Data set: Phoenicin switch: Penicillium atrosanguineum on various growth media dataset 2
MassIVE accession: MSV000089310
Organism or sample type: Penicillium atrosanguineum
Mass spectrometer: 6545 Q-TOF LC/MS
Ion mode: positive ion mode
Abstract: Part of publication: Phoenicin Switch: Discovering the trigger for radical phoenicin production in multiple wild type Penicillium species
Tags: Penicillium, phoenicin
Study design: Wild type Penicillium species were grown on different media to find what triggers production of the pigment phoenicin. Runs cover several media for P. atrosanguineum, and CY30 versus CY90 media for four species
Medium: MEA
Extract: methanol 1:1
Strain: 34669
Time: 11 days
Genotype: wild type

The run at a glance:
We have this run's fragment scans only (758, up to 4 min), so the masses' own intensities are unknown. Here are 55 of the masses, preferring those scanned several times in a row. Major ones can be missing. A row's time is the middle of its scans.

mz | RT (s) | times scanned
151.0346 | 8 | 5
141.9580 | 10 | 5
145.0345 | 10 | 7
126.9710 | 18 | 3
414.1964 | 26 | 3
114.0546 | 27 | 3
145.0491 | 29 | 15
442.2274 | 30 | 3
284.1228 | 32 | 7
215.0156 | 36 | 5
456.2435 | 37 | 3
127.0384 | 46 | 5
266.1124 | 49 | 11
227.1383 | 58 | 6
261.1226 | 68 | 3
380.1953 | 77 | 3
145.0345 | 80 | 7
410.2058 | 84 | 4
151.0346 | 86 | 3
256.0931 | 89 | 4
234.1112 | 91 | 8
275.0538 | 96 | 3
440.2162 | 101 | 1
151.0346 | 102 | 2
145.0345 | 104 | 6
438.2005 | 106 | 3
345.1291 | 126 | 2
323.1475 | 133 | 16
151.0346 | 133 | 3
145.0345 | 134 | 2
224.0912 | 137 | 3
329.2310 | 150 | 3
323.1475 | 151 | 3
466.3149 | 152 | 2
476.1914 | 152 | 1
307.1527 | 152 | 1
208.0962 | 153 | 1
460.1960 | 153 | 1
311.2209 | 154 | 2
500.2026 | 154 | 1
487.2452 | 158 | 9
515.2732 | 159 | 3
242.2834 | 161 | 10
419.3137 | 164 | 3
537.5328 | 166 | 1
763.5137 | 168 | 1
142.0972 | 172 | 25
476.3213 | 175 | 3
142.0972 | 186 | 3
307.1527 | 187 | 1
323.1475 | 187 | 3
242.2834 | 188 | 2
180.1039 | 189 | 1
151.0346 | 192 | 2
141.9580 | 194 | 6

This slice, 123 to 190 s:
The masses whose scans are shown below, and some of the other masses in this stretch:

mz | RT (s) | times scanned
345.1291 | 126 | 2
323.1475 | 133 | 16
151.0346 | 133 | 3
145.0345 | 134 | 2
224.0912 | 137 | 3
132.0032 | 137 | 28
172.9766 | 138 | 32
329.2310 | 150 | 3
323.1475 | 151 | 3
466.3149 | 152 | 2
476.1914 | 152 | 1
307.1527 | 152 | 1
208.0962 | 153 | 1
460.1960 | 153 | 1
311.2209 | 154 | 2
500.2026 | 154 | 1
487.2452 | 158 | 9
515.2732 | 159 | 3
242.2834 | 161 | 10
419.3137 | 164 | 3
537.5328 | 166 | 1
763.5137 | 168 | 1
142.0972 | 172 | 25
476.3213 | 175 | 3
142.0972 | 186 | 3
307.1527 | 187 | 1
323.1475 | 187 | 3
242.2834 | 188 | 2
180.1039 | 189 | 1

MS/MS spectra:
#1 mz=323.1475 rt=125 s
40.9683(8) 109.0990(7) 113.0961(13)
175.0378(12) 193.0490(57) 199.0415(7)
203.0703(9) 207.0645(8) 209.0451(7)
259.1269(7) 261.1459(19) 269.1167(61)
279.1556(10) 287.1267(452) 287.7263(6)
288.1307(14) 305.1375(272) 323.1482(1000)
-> Likely formula C17H22O6 ([M+H]+, ion C17H23O6+).
Peak assignments: 193.0490 C10H9O4+; 261.1459 C16H21O3+ (loss of CH2O3); 269.1167 C17H17O3+ (loss of 3 H2O); 287.1267 C17H19O4+ (loss of 2 H2O); 305.1375 C17H21O5+ (loss of H2O); 323.1482 C17H23O6+ precursor

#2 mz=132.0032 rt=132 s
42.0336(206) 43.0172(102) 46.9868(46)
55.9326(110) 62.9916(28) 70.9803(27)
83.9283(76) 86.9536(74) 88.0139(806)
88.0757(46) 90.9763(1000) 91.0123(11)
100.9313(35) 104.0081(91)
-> Likely inorganic or metal-containing ion. A better scan would help confirm this.

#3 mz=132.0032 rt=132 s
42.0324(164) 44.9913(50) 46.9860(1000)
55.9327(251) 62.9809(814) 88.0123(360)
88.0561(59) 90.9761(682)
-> Likely inorganic or metal-containing ion.

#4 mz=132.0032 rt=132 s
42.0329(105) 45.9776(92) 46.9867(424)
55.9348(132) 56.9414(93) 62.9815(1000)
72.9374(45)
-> Likely inorganic or metal-containing ion.

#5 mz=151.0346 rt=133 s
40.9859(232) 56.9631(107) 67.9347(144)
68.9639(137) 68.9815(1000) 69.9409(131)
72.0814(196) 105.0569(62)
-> Likely inorganic or metal-containing ion. A better scan would help confirm this.

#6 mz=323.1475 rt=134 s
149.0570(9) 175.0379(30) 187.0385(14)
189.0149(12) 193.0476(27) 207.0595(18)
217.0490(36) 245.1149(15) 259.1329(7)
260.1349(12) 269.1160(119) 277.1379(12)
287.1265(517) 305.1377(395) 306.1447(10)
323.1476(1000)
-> Likely formula C17H22O6 ([M+H]+, ion C17H23O6+).
Peak assignments: 175.0379 C10H7O3+; 193.0476 C10H9O4+; 269.1160 C17H17O3+ (loss of 3 H2O); 287.1265 C17H19O4+ (loss of 2 H2O); 305.1377 C17H21O5+ (loss of H2O); 323.1476 C17H23O6+ precursor

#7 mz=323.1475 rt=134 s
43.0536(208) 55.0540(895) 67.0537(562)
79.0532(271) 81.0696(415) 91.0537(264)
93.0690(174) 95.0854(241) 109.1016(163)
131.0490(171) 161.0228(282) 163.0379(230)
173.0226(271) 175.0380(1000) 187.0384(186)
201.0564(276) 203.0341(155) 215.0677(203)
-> Likely metal adduct ion.

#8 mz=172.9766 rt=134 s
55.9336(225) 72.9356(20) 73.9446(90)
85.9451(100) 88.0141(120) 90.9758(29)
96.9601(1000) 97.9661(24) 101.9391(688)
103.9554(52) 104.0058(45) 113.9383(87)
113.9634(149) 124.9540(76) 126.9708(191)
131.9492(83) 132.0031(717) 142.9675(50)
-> Likely inorganic or metal-containing ion.

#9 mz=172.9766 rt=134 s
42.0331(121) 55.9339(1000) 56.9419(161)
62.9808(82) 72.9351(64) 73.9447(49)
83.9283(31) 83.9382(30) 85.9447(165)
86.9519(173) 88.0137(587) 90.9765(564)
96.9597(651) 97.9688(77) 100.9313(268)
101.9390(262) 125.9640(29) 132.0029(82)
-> Likely inorganic or metal-containing ion.

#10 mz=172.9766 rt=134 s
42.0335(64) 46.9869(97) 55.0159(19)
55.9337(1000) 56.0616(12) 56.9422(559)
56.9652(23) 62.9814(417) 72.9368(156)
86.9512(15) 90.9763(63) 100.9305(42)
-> Likely inorganic or metal-containing ion.

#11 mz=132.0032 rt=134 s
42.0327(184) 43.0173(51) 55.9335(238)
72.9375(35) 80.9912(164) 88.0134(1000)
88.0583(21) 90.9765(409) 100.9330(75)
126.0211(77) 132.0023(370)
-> Likely inorganic or metal-containing ion. A better scan would help confirm this.

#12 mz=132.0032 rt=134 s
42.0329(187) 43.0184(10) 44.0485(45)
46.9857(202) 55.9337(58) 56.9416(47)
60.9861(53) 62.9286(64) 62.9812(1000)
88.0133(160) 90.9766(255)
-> Likely inorganic or metal-containing ion.

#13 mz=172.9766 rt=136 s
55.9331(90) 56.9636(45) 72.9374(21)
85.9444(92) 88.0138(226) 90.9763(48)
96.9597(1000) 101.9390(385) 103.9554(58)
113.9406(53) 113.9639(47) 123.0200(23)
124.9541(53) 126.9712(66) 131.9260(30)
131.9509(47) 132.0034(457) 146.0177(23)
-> Likely inorganic or metal-containing ion.

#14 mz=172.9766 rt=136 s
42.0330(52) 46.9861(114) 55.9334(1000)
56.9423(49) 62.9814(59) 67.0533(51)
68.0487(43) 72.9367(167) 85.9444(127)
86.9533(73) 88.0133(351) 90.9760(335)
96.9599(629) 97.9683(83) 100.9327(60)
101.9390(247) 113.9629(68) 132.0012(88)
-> Likely inorganic or metal-containing ion.

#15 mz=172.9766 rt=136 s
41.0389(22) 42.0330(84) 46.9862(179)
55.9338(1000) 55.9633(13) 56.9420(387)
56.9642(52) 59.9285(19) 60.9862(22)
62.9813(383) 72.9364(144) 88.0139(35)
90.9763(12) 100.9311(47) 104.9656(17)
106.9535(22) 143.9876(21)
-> Likely inorganic or metal-containing ion.

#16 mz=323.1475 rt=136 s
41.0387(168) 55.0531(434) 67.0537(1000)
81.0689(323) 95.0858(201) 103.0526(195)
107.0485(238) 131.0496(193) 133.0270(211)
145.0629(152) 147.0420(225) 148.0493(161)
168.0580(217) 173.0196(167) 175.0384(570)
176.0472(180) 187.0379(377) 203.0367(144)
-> Likely formula C17H22O6 ([M+H]+, ion C17H23O6+). A better scan would help confirm this.
Peak assignments: 41.0387 C3H5+; 55.0531 C4H7+; 67.0537 C5H7+; 81.0689 C6H9+; 95.0858 C7H11+; 103.0526 C8H7+; 107.0485 C7H7O+; 131.0496 C9H7O+; 133.0270 C8H5O2+; 145.0629 C10H9O+; 147.0420 C9H7O2+; 175.0384 C10H7O3+

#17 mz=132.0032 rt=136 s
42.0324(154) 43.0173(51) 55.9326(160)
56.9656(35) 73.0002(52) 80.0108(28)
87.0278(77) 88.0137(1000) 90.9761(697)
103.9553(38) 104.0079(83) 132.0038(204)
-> Likely inorganic or metal-containing ion. A better scan would help confirm this.

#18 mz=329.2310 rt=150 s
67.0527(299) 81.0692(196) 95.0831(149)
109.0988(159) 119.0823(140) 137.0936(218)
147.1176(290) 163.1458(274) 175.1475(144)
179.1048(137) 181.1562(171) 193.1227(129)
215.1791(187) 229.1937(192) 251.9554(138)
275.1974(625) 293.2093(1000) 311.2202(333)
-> Composition C18H33O5+; not identified further.
Peak assignments: 67.0527 C5H7+; 81.0692 C6H9+; 147.1176 C11H15+; 163.1458 C12H19+; 175.1475 C13H19+; 179.1048 C11H15O2+; 181.1562 C12H21O+; 215.1791 C16H23+; 229.1937 C17H25+; 275.1974 C18H27O2+ (loss of 3 H2O); 293.2093 C18H29O3+ (loss of 2 H2O); 311.2202 C18H31O4+ (loss of H2O)

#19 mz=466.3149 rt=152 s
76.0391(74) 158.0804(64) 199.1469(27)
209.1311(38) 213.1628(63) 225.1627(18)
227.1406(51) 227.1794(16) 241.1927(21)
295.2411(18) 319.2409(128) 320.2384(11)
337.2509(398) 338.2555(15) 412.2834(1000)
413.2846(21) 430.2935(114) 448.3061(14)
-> [M+H]+ of glycocholic acid (C26H43NO6); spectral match. C12(C)CCC(O)CC1CC(O)C1C2CC(O)C2(C)C(C(C)CCC(=O)NCC(=O)O)CCC12.
Peak assignments: 76.0391 C2H6NO2+; 158.0804 C7H12NO3+ from *C(C)CCC(=O)NCC(=O)O; 199.1469 C15H19+; 209.1311 C16H17+; 213.1628 C16H21+; 227.1406 C16H19O+; 227.1794 C17H23+; 241.1927 C18H25+; 319.2409 C24H31+; 337.2509 C24H33O+; 412.2834 C26H38NO3+ (loss of 3 H2O); 430.2935 C26H40NO4+ (loss of 2 H2O)

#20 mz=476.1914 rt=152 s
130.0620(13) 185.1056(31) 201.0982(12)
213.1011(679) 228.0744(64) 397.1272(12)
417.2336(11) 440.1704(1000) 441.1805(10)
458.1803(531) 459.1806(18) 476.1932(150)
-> Likely formula C25H25N5O5 ([M+H]+, ion C25H26N5O5+). Class: Diazanaphthalenes.
Structure candidates for C25H25N5O5 [M+H]+, most likely first: 0.19 CC1(C)NC2N(C1=O)c1ccccc1C2(O)CC1C(=O)NC(C)(O)c2nc3ccccc3c(=O)n21 (in silico); 0.81 none of these
Peak assignments: 213.1011 C13H13N2O+; 440.1704 C25H22N5O3+ (loss of 2 H2O); 458.1803 C25H24N5O4+ (loss of H2O); 476.1932 C25H26N5O5+ precursor

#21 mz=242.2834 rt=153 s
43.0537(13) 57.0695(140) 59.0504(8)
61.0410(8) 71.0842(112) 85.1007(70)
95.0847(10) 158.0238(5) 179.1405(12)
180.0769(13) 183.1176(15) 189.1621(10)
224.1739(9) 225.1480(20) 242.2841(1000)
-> Composition C16H36N+; not identified further. Class: Organonitrogen compounds.
Peak assignments: 43.0537 C3H7+; 57.0695 C4H9+; 71.0842 C5H11+; 85.1007 C6H13+; 242.2841 C16H36N+ precursor

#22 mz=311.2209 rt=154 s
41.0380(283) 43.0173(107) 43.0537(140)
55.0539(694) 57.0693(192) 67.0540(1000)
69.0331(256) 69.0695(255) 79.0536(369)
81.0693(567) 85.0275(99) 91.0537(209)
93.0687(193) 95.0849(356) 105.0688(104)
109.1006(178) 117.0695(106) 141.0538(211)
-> Composition C18H31O4+; not identified further.
Structure candidates for C18H30O4 [M+H]+, most likely first: 0.23 Sterebin A, CC(=O)C=CC1C(C)(O)C(O)C(O)C2C(C)(C)CCCC21C; 0.77 none of these
Peak assignments: 41.0380 C3H5+; 43.0173 C2H3O+; 43.0537 C3H7+; 55.0539 C4H7+; 57.0693 C4H9+; 67.0540 C5H7+; 69.0331 C4H5O+; 69.0695 C5H9+; 79.0536 C6H7+; 81.0693 C6H9+; 85.0275 C4H5O2+; 91.0537 C7H7+; 93.0687 C7H9+; 95.0849 C7H11+; 105.0688 C8H9+; 109.1006 C8H13+; 117.0695 C9H9+; 141.0538 C7H9O3+

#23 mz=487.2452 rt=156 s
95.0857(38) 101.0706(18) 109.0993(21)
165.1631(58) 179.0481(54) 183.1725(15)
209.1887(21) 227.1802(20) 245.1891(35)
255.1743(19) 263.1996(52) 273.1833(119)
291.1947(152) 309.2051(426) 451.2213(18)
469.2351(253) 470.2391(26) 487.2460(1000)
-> Composition C26H40KO6+; not identified further. Another ion of the same compound would help confirm this.
Peak assignments: 95.0857 C7H11+; 109.0993 C8H13+; 165.1631 C12H21+; 209.1887 C14H25O+; 227.1802 C17H23+; 245.1891 C17H25O+; 263.1996 C17H27O2+; 273.1833 C18H25O2+; 291.1947 C18H27O3+; 309.2051 C18H29O4+; 451.2213 C26H36KO4+ (loss of 2 H2O); 469.2351 C26H38KO5+ (loss of H2O); 487.2460 C26H40KO6+ precursor

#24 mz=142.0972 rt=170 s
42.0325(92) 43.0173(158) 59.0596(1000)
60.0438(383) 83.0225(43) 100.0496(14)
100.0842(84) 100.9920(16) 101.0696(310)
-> Composition C6H12N3O+; not identified further. Class: Carboxylic acids and derivatives.
Peak assignments: 42.0325 C2H4N+; 43.0173 C2H3O+ (loss of C4H9N3); 59.0596 C2H7N2+ (loss of C4H5NO); 60.0438 C2H6NO+ (loss of C4H6N2); 83.0225 C3H3N2O+ (loss of C3H9N); 101.0696 C4H9N2O+ (loss of C2H3N)

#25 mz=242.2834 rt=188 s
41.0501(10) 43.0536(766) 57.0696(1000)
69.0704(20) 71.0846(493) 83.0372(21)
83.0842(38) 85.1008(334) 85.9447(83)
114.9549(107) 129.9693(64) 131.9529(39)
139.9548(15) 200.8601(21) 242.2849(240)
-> Composition C16H36N+; not identified further.
Peak assignments: 43.0536 C3H7+; 57.0696 C4H9+; 71.0846 C5H11+; 85.1008 C6H13+; 242.2849 C16H36N+ precursor

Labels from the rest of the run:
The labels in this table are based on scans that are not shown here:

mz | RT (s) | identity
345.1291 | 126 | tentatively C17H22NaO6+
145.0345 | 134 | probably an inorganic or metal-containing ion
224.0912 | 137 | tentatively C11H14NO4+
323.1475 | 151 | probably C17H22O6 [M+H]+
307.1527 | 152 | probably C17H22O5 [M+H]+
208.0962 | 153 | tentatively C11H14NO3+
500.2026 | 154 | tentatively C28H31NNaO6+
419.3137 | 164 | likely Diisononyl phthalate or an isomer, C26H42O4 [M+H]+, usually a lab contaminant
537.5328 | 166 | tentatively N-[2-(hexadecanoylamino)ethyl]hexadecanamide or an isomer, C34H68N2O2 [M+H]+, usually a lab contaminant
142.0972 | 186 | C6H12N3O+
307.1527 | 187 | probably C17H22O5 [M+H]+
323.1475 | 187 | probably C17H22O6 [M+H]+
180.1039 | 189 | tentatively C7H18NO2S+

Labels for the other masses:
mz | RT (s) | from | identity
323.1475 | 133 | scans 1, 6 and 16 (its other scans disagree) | probably C17H22O6 [M+H]+
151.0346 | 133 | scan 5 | probably an inorganic or metal-containing ion
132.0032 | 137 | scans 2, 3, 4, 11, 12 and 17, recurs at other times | probably an inorganic or metal-containing ion (perhaps background, or a peak's tail)
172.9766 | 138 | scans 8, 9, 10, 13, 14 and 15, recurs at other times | probably an inorganic or metal-containing ion (perhaps background, or a peak's tail)
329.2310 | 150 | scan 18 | C18H33O5+
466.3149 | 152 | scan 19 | putatively glycocholic acid, C26H43NO6 [M+H]+
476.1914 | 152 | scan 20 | probably C25H25N5O5 [M+H]+
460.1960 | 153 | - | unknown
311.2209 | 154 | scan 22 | C18H31O4+
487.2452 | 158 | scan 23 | probably C26H40KO6+
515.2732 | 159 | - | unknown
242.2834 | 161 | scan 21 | C16H36N+
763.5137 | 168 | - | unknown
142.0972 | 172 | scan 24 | C6H12N3O+
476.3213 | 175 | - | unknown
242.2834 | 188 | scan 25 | C16H36N+